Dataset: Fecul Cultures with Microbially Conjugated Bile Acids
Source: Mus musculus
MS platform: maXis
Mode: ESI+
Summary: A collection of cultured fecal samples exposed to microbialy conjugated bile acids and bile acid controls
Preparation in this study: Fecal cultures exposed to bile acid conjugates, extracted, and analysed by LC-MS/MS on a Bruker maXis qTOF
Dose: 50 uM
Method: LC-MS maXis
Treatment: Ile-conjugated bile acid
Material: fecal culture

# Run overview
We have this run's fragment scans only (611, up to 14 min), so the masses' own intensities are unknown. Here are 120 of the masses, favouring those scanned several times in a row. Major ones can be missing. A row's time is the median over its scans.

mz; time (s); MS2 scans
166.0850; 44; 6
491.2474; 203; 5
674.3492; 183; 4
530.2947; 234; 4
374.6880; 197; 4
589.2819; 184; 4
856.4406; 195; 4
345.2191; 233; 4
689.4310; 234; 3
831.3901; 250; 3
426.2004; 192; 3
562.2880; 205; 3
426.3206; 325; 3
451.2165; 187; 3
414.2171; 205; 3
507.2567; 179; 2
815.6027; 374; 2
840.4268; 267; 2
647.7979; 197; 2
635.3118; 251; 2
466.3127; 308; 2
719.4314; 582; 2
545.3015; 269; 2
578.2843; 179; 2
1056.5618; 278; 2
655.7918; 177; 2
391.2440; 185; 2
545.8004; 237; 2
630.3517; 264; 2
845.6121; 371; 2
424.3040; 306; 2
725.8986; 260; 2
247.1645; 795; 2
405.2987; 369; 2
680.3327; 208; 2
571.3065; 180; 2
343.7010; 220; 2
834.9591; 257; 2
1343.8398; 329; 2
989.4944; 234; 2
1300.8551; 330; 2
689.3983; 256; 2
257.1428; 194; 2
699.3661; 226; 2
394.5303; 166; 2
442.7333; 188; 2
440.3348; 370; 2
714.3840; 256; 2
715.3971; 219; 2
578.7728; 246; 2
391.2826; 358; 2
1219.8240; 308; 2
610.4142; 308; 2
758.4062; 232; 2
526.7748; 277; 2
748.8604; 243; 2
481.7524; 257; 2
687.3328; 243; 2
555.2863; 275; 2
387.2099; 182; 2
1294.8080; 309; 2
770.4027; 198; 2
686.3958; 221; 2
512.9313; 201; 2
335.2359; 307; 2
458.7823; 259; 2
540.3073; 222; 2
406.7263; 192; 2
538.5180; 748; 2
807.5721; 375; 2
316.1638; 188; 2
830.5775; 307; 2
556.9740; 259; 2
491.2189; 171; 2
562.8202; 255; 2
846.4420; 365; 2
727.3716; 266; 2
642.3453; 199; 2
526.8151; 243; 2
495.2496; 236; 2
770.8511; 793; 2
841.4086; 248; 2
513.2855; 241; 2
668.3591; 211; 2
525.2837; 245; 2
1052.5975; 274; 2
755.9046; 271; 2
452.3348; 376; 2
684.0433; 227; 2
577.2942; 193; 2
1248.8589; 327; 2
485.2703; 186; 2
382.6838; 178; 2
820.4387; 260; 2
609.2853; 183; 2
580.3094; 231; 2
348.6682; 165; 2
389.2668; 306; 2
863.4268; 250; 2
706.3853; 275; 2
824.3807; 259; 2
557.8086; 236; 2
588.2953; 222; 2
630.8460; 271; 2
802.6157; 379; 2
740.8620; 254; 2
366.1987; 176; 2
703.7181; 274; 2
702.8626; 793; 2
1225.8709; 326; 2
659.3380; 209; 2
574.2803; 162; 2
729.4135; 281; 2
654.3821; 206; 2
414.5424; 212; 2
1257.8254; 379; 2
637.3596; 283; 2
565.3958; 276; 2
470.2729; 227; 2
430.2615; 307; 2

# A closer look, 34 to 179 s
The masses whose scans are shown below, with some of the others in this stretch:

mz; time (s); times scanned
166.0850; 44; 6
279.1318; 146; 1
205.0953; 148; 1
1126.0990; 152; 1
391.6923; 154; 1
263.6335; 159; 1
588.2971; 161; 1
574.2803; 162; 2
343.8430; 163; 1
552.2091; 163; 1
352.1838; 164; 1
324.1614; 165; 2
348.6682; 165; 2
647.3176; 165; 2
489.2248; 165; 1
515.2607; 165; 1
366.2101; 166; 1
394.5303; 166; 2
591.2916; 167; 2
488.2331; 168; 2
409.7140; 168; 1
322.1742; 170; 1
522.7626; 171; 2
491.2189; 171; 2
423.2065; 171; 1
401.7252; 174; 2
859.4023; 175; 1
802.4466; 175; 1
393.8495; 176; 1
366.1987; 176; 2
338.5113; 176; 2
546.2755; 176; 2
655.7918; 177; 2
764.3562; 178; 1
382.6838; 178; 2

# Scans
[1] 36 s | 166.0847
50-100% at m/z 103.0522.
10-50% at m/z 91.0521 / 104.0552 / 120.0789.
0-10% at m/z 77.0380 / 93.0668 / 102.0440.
[M+H]+ of C9H11NO2; best candidate, uncertain: Phenylalanine, NC(Cc1ccccc1)C(=O)O. Estimated probability 0.68.
Peak formulas, by exact mass: 120.0789 C8H10N+ (CH2O2 lost) | 103.0522 C8H7+ (CH5NO2 lost) | 91.0521 C7H7+ (C2H5NO2 lost) | 77.0380 C6H5+ (C3H7NO2 lost)
Structure candidates for C9H11NO2 [M+H]+, most likely first: Phenylalanine, NC(Cc1ccccc1)C(=O)O: 0.68 | not listed: 0.32

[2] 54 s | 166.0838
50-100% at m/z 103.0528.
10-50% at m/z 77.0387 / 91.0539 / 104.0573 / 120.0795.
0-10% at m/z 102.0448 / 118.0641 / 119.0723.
[M+H]+ of C9H11NO2; best candidate, uncertain: Phenylalanine, NC(Cc1ccccc1)C(=O)O. Estimated probability 0.68.
Peak formulas, by exact mass: 120.0795 C8H10N+ (CH2O2 lost) | 118.0641 C8H8N+ (CH4O2 lost) | 103.0528 C8H7+ (CH5NO2 lost) | 91.0539 C7H7+ (C2H5NO2 lost) | 77.0387 C6H5+ (C3H7NO2 lost)
Structure candidates for C9H11NO2 [M+H]+, most likely first: Phenylalanine, NC(Cc1ccccc1)C(=O)O: 0.68 | not listed: 0.32

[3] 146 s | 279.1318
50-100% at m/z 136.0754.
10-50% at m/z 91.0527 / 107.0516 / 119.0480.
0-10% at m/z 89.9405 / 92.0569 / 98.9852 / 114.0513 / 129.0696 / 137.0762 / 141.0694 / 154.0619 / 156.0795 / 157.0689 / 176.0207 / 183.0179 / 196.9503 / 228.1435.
Ion C14H19N2O4+, likely [M+H]+ of C14H18N2O4; structure open. Estimated probability 0.76. Class: Carboxylic acids and derivatives.
Peak formulas, by exact mass: 156.0795 C11H10N+ | 141.0694 C11H9+ | 136.0754 C8H10NO+ | 129.0696 C10H9+ | 119.0480 C8H7O+ | 91.0527 C7H7+

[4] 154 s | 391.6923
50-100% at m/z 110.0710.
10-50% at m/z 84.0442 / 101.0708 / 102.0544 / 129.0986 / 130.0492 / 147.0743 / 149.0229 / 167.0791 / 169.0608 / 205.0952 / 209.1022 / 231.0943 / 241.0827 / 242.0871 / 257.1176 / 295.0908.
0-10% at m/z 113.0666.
By mass alone: 102.0544 C4H8NO2+, 101.0708 C4H9N2O+, 84.0442 C4H6NO+. Commonly read as 84.0442 (glutamate or glutamine fragment), though other structures fit. Formula: undetermined. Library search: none.

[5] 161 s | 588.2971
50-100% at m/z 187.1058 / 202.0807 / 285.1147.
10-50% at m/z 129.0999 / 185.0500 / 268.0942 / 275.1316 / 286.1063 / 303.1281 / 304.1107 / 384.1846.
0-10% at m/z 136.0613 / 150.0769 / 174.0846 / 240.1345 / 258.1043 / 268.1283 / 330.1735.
Ion C24H42N7O10+, likely [M+H]+ of C24H41N7O10; structure open. Estimated probability 0.89. Class: Carboxylic acids and derivatives.
Peak formulas, by exact mass: 187.1058 C8H15N2O3+ | 150.0769 C6H8N5+ | 136.0613 C5H6N5+

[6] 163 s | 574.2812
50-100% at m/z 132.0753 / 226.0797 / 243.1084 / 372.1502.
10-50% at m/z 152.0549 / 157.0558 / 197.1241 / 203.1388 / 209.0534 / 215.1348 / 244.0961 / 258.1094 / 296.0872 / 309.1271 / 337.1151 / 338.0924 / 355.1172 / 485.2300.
Formula: undetermined. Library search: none.

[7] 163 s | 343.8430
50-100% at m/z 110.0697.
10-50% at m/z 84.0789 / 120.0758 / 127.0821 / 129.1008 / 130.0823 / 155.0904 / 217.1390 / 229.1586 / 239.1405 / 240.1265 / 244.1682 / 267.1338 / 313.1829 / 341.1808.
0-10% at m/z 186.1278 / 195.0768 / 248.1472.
By mass alone: 84.0789 C5H10N+. Commonly read as 84.0789 (lysine or pipecolate immonium), though other structures fit. Formula: undetermined. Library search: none.

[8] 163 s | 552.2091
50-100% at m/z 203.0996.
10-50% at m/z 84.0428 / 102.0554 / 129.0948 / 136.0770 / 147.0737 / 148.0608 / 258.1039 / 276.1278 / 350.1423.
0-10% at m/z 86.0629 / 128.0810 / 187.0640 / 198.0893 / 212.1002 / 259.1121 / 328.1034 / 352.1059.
[M+H]+ of C24H33N5O8S; best candidate, uncertain: O=C(O)CN1CCN(CC(=O)O)CCN(CC(=O)O)C(Cc2ccc(N=C=S)cc2)CN(CC(=O)O)CC1. Estimated probability 0.54.
Peak formulas, by exact mass: 212.1002 C9H14N3O3+ | 136.0770 C5H14NOS+ | 128.0810 C5H10N3O+ | 102.0554 C4H8NO2+ | 84.0428 C4H6NO+
Structure candidates for C24H33N5O8S [M+H]+, most likely first: O=C(O)CN1CCN(CC(=O)O)CCN(CC(=O)O)C(Cc2ccc(N=C=S)cc2)CN(CC(=O)O)CC1: 0.54 | not listed: 0.46

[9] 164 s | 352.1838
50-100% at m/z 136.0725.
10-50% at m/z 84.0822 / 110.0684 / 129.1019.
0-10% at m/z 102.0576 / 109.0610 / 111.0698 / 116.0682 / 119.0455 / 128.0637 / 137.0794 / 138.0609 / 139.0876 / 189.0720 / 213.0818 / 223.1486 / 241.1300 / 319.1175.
Ion C17H26N3O5+, likely [M+H]+ of C17H25N3O5; structure open. Estimated probability 0.79.
Peak formulas, by exact mass: 241.1300 C15H17N2O+ | 137.0794 C5H13O4+ | 129.1019 C6H13N2O+ | 119.0455 C3H7N2O3+ | 116.0682 C5H10NO2+ | 109.0610 C2H9N2O3+
Structure candidates for C17H25N3O5 [M+H]+, most likely first: Tyr-Val-Ala, CC(NC(=O)C(NC(=O)C(N)Cc1ccc(O)cc1)C(C)C)C(=O)O: 0.05 | Tyr-Gly-Leu, CC(C)CC(NC(=O)CNC(=O)C(N)Cc1ccc(O)cc1)C(=O)O: 0.05 | Tyr-Ala-Val, CC(NC(=O)C(N)Cc1ccc(O)cc1)C(=O)NC(C(=O)O)C(C)C: 0.04 | not listed: 0.86

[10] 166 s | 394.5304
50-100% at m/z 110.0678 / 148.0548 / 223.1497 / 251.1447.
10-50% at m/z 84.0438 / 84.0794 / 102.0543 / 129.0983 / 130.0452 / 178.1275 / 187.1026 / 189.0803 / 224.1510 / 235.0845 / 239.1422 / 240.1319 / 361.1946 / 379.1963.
By mass alone: 102.0543 C4H8NO2+, 84.0794 C5H10N+. Formula: undetermined. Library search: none.

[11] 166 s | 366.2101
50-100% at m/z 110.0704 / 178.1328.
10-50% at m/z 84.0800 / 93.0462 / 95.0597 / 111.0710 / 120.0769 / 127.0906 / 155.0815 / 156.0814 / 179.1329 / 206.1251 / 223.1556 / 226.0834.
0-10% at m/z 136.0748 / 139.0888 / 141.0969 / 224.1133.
Best ion formula, uncertain: C17H28N5O4+. This spectrum alone may not be enough to confirm it. Estimated probability 0.66.
Peak formulas, by exact mass: 226.0834 C14H12NO2+ | 224.1133 C9H14N5O2+ | 178.1328 C10H16N3+ | 156.0814 C11H10N+ | 155.0815 C7H11N2O2+ | 136.0748 C8H10NO+ | 120.0769 C3H10N3O2+ | 110.0704 C5H8N3+ | 95.0597 C5H7N2+ | 84.0800 C5H10N+
Structure candidates for C17H27N5O4 [M+H]+, most likely first: CCC(C)C(NC(=O)C(N)Cc1cnc[nH]1)C(=O)N1CCCC1C(=O)O: 0.07 | CC(C)CC(NC(=O)C(N)Cc1cnc[nH]1)C(=O)N1CCCC1C(=O)O: 0.04 | not listed: 0.89

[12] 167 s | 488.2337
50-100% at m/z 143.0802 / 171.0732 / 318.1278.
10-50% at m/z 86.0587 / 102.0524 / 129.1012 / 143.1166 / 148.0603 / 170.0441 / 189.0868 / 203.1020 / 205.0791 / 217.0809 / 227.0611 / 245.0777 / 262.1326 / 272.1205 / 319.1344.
Ion C20H34N5O9+, likely [M+H]+ of C20H33N5O9; structure open. Estimated probability 0.70.
Peak formulas, by exact mass: 319.1344 C14H23O8+ | 262.1326 C17H16N3+ | 217.0809 C8H13N2O5+ | 205.0791 C7H13N2O5+ | 203.1020 C8H15N2O4+ | 189.0868 C7H13N2O4+ | 143.1166 C7H15N2O+ | 143.0802 C6H11N2O2+ | 129.1012 C6H13N2O+ | 86.0587 C4H8NO+
Structure candidates for C20H33N5O9 [M+H]+, most likely first: CC(C)CC(NC(=O)CN)C(=O)N1CC(O)CC1C(=O)NCC(=O)NC(CCC(=O)O)C(=O)O: 0.25 | CCC(C)C(NC(=O)CN)C(=O)N1CC(O)CC1C(=O)NCC(=O)NC(CCC(=O)O)C(=O)O (in silico): 0.03 | not listed: 0.72

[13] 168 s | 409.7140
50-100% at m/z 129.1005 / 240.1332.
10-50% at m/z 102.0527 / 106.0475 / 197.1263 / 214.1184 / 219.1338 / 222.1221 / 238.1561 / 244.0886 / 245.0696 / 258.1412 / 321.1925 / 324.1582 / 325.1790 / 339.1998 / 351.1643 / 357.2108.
By mass alone: 106.0475 C3H8NO3+, 102.0527 C4H8NO2+. Formula: undetermined. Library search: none.

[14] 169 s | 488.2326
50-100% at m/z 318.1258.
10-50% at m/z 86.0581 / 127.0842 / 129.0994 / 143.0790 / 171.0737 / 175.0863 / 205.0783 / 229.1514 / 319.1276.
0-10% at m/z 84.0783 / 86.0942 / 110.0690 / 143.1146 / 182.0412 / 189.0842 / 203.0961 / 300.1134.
Best ion formula, uncertain: C24H34N5O4S+. This scan alone may not settle the call. Estimated probability 0.73.
Peak formulas, by exact mass: 205.0783 C11H13N2S+ | 175.0863 C10H11N2O+ | 110.0690 C5H8N3+ | 86.0942 C5H12N+ | 84.0783 C5H10N+
Structure candidates for C24H33N5O4S [M+H]+, most likely first: Cc1ncsc1-c1ccc(CNC(=O)C2CC(O)CN2C(=O)C(NC(=O)CN)C(C)(C)C)cc1: 0.25 | not listed: 0.75

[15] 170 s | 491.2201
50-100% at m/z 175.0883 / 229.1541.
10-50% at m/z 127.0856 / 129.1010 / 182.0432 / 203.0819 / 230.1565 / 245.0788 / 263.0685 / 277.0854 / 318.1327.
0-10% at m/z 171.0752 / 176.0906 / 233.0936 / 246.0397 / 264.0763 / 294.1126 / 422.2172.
Ion C20H35N4O8S+, likely [M+H]+ of C20H34N4O8S; structure open. Estimated probability 0.91. Class: Polypeptides. This scan alone may not settle the call.
Peak formulas, by exact mass: 277.0854 C10H17N2O5S+ | 229.1541 C11H21N2O3+ | 182.0432 C8H8NO4+ | 175.0883 C7H15N2OS+ | 171.0752 C7H11N2O3+ | 129.1010 C6H13N2O+ | 127.0856 C6H11N2O+

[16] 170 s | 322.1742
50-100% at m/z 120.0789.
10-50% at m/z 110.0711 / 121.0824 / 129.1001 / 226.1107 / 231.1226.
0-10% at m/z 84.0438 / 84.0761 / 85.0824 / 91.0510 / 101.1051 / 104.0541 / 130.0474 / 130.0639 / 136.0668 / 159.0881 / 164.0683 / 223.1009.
Best ion formula, uncertain: C16H24N3O4+. Estimated probability 0.52.
Peak formulas, by exact mass: 164.0683 C9H10NO2+ | 130.0639 C9H8N+ | 130.0474 C5H8NO3+ | 129.1001 C6H13N2O+ | 120.0789 C8H10N+ | 110.0711 C5H8N3+ | 101.1051 C5H13N2+ | 91.0510 C2H7N2O2+ | 84.0438 C4H6NO+

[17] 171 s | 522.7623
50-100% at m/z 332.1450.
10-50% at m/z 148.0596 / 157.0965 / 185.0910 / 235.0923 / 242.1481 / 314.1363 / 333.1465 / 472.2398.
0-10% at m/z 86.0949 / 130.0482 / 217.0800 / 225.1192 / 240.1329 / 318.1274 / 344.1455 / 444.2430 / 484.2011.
By mass alone: 86.0949 C5H12N+. Formula: undetermined. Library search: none.

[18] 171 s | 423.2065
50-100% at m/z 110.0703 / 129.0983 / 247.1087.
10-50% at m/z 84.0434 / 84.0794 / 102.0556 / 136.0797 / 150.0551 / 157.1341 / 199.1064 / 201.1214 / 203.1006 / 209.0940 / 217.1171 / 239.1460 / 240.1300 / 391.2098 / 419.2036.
By mass alone: 157.1341 C8H17N2O+, 102.0556 C4H8NO2+, 84.0794 C5H10N+. Commonly read as 84.0794 (lysine or pipecolate immonium), though other structures fit. Formula: undetermined. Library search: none.

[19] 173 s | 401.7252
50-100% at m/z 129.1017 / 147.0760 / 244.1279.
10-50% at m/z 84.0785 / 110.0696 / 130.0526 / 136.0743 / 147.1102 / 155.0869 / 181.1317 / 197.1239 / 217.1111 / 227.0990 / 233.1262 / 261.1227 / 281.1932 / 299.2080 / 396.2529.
By mass alone: 147.1102 C6H15N2O2+, 84.0785 C5H10N+. Commonly read as 84.0785 (lysine or pipecolate immonium), though other structures fit. Formula: undetermined. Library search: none.

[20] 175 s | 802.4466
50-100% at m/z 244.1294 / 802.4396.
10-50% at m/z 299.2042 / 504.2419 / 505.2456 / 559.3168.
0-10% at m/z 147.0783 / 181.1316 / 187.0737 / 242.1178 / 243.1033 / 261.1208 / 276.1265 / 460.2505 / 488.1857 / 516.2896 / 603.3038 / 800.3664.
Best ion formula, uncertain: C38H60N9O10+. This scan alone may not settle the call. Estimated probability 0.76.
Peak formulas, by exact mass: 802.4396 C38H60N9O10+ precursor | 187.0737 C12H11O2+ | 181.1316 C10H17N2O+ | 147.0783 C10H11O+
Structure candidates for C38H59N9O10 [M+H]+, most likely first: CC(NC(=O)C(N)CCCCN)C(=O)NC(C(=O)N1CCCC1C(=O)NC(Cc1ccc(O)cc1)C(=O)N1CCCC1C(=O)NC(CCC(N)=O)C(=O)O)C(C)C: 0.25 | not listed: 0.75

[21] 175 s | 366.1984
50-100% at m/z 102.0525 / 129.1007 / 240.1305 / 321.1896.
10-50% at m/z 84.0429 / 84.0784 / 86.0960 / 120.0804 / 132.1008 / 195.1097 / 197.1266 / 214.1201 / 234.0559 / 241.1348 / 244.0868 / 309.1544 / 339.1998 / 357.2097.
Best ion formula, uncertain: C18H28N3O5+. This spectrum alone may not be enough to confirm it. Estimated probability 0.57.
Peak formulas, by exact mass: 240.1305 C11H18N3O3+ | 214.1201 C14H16NO+ | 197.1266 C10H17N2O2+ | 195.1097 C10H15N2O2+ | 132.1008 C6H14NO2+ | 129.1007 C6H13N2O+ | 120.0804 C8H10N+ | 102.0525 C4H8NO2+ | 86.0960 C5H12N+ | 84.0784 C5H10N+ | 84.0429 C4H6NO+

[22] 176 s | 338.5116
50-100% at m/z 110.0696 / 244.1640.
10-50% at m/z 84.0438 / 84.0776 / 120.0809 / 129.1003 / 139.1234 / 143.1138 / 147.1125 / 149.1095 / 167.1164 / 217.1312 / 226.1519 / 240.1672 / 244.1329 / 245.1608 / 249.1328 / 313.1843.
Formula: undetermined. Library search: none.

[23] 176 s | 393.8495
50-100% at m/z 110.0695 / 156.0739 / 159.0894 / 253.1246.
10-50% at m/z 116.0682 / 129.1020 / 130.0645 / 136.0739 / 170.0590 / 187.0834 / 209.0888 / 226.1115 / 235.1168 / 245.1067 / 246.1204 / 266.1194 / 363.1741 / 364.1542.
By mass alone: 130.0645 C9H8N+, 116.0682 C5H10NO2+. Commonly read as 130.0645 (indole methylene), though other structures fit. Formula: undetermined. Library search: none.

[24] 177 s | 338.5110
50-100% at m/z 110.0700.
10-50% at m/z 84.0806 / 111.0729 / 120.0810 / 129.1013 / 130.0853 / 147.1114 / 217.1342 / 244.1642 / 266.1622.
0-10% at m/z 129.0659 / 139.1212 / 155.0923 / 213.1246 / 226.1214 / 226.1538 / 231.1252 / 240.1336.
By mass alone: 84.0806 C5H10N+. Commonly read as 84.0806 (lysine or pipecolate immonium), though other structures fit. Formula: undetermined. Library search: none.

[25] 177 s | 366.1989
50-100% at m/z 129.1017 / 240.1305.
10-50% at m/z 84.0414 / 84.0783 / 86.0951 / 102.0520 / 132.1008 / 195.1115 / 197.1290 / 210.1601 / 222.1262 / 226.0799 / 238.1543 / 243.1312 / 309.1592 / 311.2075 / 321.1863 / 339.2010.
Best ion formula, uncertain: C18H28N3O5+. This spectrum alone may not be enough to confirm it. Estimated probability 0.52.
Peak formulas, by exact mass: 243.1312 C11H19N2O4+ | 240.1305 C11H18N3O3+ | 238.1543 C12H20N3O2+ | 226.0799 C9H12N3O4+ | 222.1262 C16H16N+ | 195.1115 C10H15N2O2+ | 132.1008 C6H14NO2+ | 129.1017 C6H13N2O+ | 86.0951 C5H12N+ | 84.0783 C5H10N+

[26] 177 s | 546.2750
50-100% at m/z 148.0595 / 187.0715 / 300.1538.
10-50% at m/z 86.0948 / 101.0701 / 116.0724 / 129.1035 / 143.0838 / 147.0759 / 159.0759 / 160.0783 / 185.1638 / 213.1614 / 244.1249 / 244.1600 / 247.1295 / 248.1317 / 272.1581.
Ion C23H40N5O10+, likely [M+H]+ of C23H39N5O10; structure open. This scan alone may not settle the call. Estimated probability 0.93.
Peak formulas, by exact mass: 272.1581 C12H22N3O4+ | 213.1614 C16H21+ | 187.0715 C7H11N2O4+ | 185.1638 C10H21N2O+ | 159.0759 C6H11N2O3+ | 147.0759 C5H11N2O3+ | 143.0838 C11H11+ | 101.0701 C4H9N2O+ | 86.0948 C5H12N+

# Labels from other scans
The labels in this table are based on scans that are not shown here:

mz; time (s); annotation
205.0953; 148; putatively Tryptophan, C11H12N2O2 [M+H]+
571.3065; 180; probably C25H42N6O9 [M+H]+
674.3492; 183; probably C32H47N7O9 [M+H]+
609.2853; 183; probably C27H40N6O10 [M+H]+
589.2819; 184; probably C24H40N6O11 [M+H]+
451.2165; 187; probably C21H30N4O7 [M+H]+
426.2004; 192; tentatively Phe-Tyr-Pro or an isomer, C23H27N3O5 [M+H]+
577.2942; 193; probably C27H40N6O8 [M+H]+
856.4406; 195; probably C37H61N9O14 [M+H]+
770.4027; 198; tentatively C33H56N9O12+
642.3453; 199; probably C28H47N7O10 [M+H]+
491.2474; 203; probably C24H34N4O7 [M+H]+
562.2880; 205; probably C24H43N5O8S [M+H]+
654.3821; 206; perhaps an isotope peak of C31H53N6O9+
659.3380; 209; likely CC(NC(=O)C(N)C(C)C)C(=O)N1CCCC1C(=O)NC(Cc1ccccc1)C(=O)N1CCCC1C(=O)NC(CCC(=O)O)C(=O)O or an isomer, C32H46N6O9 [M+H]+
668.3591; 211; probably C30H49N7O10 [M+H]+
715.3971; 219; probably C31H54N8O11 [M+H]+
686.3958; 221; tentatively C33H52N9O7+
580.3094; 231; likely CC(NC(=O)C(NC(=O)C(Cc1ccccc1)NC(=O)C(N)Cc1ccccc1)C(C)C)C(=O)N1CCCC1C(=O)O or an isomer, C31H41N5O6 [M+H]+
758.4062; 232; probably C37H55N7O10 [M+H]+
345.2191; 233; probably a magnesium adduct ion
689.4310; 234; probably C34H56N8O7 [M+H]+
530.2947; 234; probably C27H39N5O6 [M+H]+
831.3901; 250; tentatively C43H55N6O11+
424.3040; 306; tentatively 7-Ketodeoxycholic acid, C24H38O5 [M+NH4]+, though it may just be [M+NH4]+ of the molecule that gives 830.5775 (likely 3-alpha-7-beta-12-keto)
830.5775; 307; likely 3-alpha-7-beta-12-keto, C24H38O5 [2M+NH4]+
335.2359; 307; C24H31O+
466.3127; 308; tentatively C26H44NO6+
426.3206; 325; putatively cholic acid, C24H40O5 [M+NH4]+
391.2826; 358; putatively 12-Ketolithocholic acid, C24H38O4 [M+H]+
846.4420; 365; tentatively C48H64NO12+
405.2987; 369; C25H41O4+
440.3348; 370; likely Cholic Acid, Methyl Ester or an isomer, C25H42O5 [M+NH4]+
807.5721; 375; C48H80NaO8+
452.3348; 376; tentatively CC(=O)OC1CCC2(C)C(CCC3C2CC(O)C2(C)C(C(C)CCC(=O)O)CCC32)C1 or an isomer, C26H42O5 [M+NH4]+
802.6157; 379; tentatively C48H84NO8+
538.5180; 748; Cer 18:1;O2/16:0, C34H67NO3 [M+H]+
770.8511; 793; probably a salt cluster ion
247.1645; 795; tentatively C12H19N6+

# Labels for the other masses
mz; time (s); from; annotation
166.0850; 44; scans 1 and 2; tentatively Phenylalanine, C9H11NO2 [M+H]+
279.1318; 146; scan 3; probably C14H18N2O4 [M+H]+
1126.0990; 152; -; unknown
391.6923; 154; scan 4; unknown
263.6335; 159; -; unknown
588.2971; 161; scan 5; probably C24H41N7O10 [M+H]+
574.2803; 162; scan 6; unknown
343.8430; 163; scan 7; unknown
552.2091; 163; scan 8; tentatively O=C(O)CN1CCN(CC(=O)O)CCN(CC(=O)O)C(Cc2ccc(N=C=S)cc2)CN(CC(=O)O)CC1, C24H33N5O8S [M+H]+
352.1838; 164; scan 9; probably C17H25N3O5 [M+H]+
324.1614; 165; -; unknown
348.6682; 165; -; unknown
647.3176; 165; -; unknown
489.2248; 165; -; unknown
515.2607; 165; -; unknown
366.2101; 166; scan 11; tentatively C17H28N5O4+
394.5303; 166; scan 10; unknown
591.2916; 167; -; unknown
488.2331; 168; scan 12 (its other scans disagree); probably C20H33N5O9 [M+H]+
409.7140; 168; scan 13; unknown
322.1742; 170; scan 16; tentatively C16H24N3O4+
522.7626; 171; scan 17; unknown
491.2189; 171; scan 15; probably C20H34N4O8S [M+H]+
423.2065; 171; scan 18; unknown
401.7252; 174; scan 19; unknown
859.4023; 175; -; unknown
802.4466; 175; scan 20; tentatively C38H60N9O10+
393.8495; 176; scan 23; unknown
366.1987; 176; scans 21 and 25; tentatively C18H28N3O5+
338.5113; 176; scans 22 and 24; unknown
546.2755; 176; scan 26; probably C23H39N5O10 [M+H]+
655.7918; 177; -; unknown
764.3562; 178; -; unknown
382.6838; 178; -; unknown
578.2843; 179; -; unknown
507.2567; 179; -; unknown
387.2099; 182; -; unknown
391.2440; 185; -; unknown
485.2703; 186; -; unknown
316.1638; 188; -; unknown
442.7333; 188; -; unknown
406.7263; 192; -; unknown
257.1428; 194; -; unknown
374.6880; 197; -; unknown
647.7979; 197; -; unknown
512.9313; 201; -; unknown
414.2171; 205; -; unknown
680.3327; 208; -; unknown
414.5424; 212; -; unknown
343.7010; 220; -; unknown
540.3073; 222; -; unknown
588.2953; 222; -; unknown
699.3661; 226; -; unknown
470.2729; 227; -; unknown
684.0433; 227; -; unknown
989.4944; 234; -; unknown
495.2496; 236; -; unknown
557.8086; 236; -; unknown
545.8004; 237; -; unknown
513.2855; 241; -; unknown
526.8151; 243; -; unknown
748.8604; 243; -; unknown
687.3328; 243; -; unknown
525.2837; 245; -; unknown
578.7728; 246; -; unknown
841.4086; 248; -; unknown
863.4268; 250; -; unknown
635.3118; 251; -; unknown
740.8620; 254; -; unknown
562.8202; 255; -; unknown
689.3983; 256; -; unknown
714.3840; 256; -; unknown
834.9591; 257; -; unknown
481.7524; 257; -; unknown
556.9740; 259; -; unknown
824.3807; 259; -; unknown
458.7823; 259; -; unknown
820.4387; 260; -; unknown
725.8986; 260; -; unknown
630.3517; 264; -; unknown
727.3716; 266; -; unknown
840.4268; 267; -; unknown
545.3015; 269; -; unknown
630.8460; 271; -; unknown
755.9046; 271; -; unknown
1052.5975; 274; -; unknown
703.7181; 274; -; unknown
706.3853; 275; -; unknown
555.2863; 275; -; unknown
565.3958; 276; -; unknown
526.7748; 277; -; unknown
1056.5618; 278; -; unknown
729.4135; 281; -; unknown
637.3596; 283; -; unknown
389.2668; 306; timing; probably [M+H-H2O]+ of the molecule that gives 830.5775 (likely 3-alpha-7-beta-12-keto)
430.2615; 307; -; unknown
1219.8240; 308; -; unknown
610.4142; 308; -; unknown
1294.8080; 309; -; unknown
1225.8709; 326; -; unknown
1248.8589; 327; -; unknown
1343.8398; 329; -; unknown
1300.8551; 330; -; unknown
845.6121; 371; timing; probably [2M+H]+ of the molecule that gives 440.3348 (likely Cholic Acid, Methyl Ester or an isomer)
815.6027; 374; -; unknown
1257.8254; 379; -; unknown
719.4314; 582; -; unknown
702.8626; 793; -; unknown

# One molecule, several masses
- At 307 s, 2 masses probably come from one molecule, likely 3-alpha-7-beta-12-keto (C24H38O5): 830.5775 [2M+NH4]+ and 389.2668 [M+H-H2O]+.
- At 370 s, 2 masses probably come from one molecule, likely Cholic Acid, Methyl Ester or an isomer (C25H42O5): 440.3348 [M+NH4]+ and 845.6121 [2M+H]+.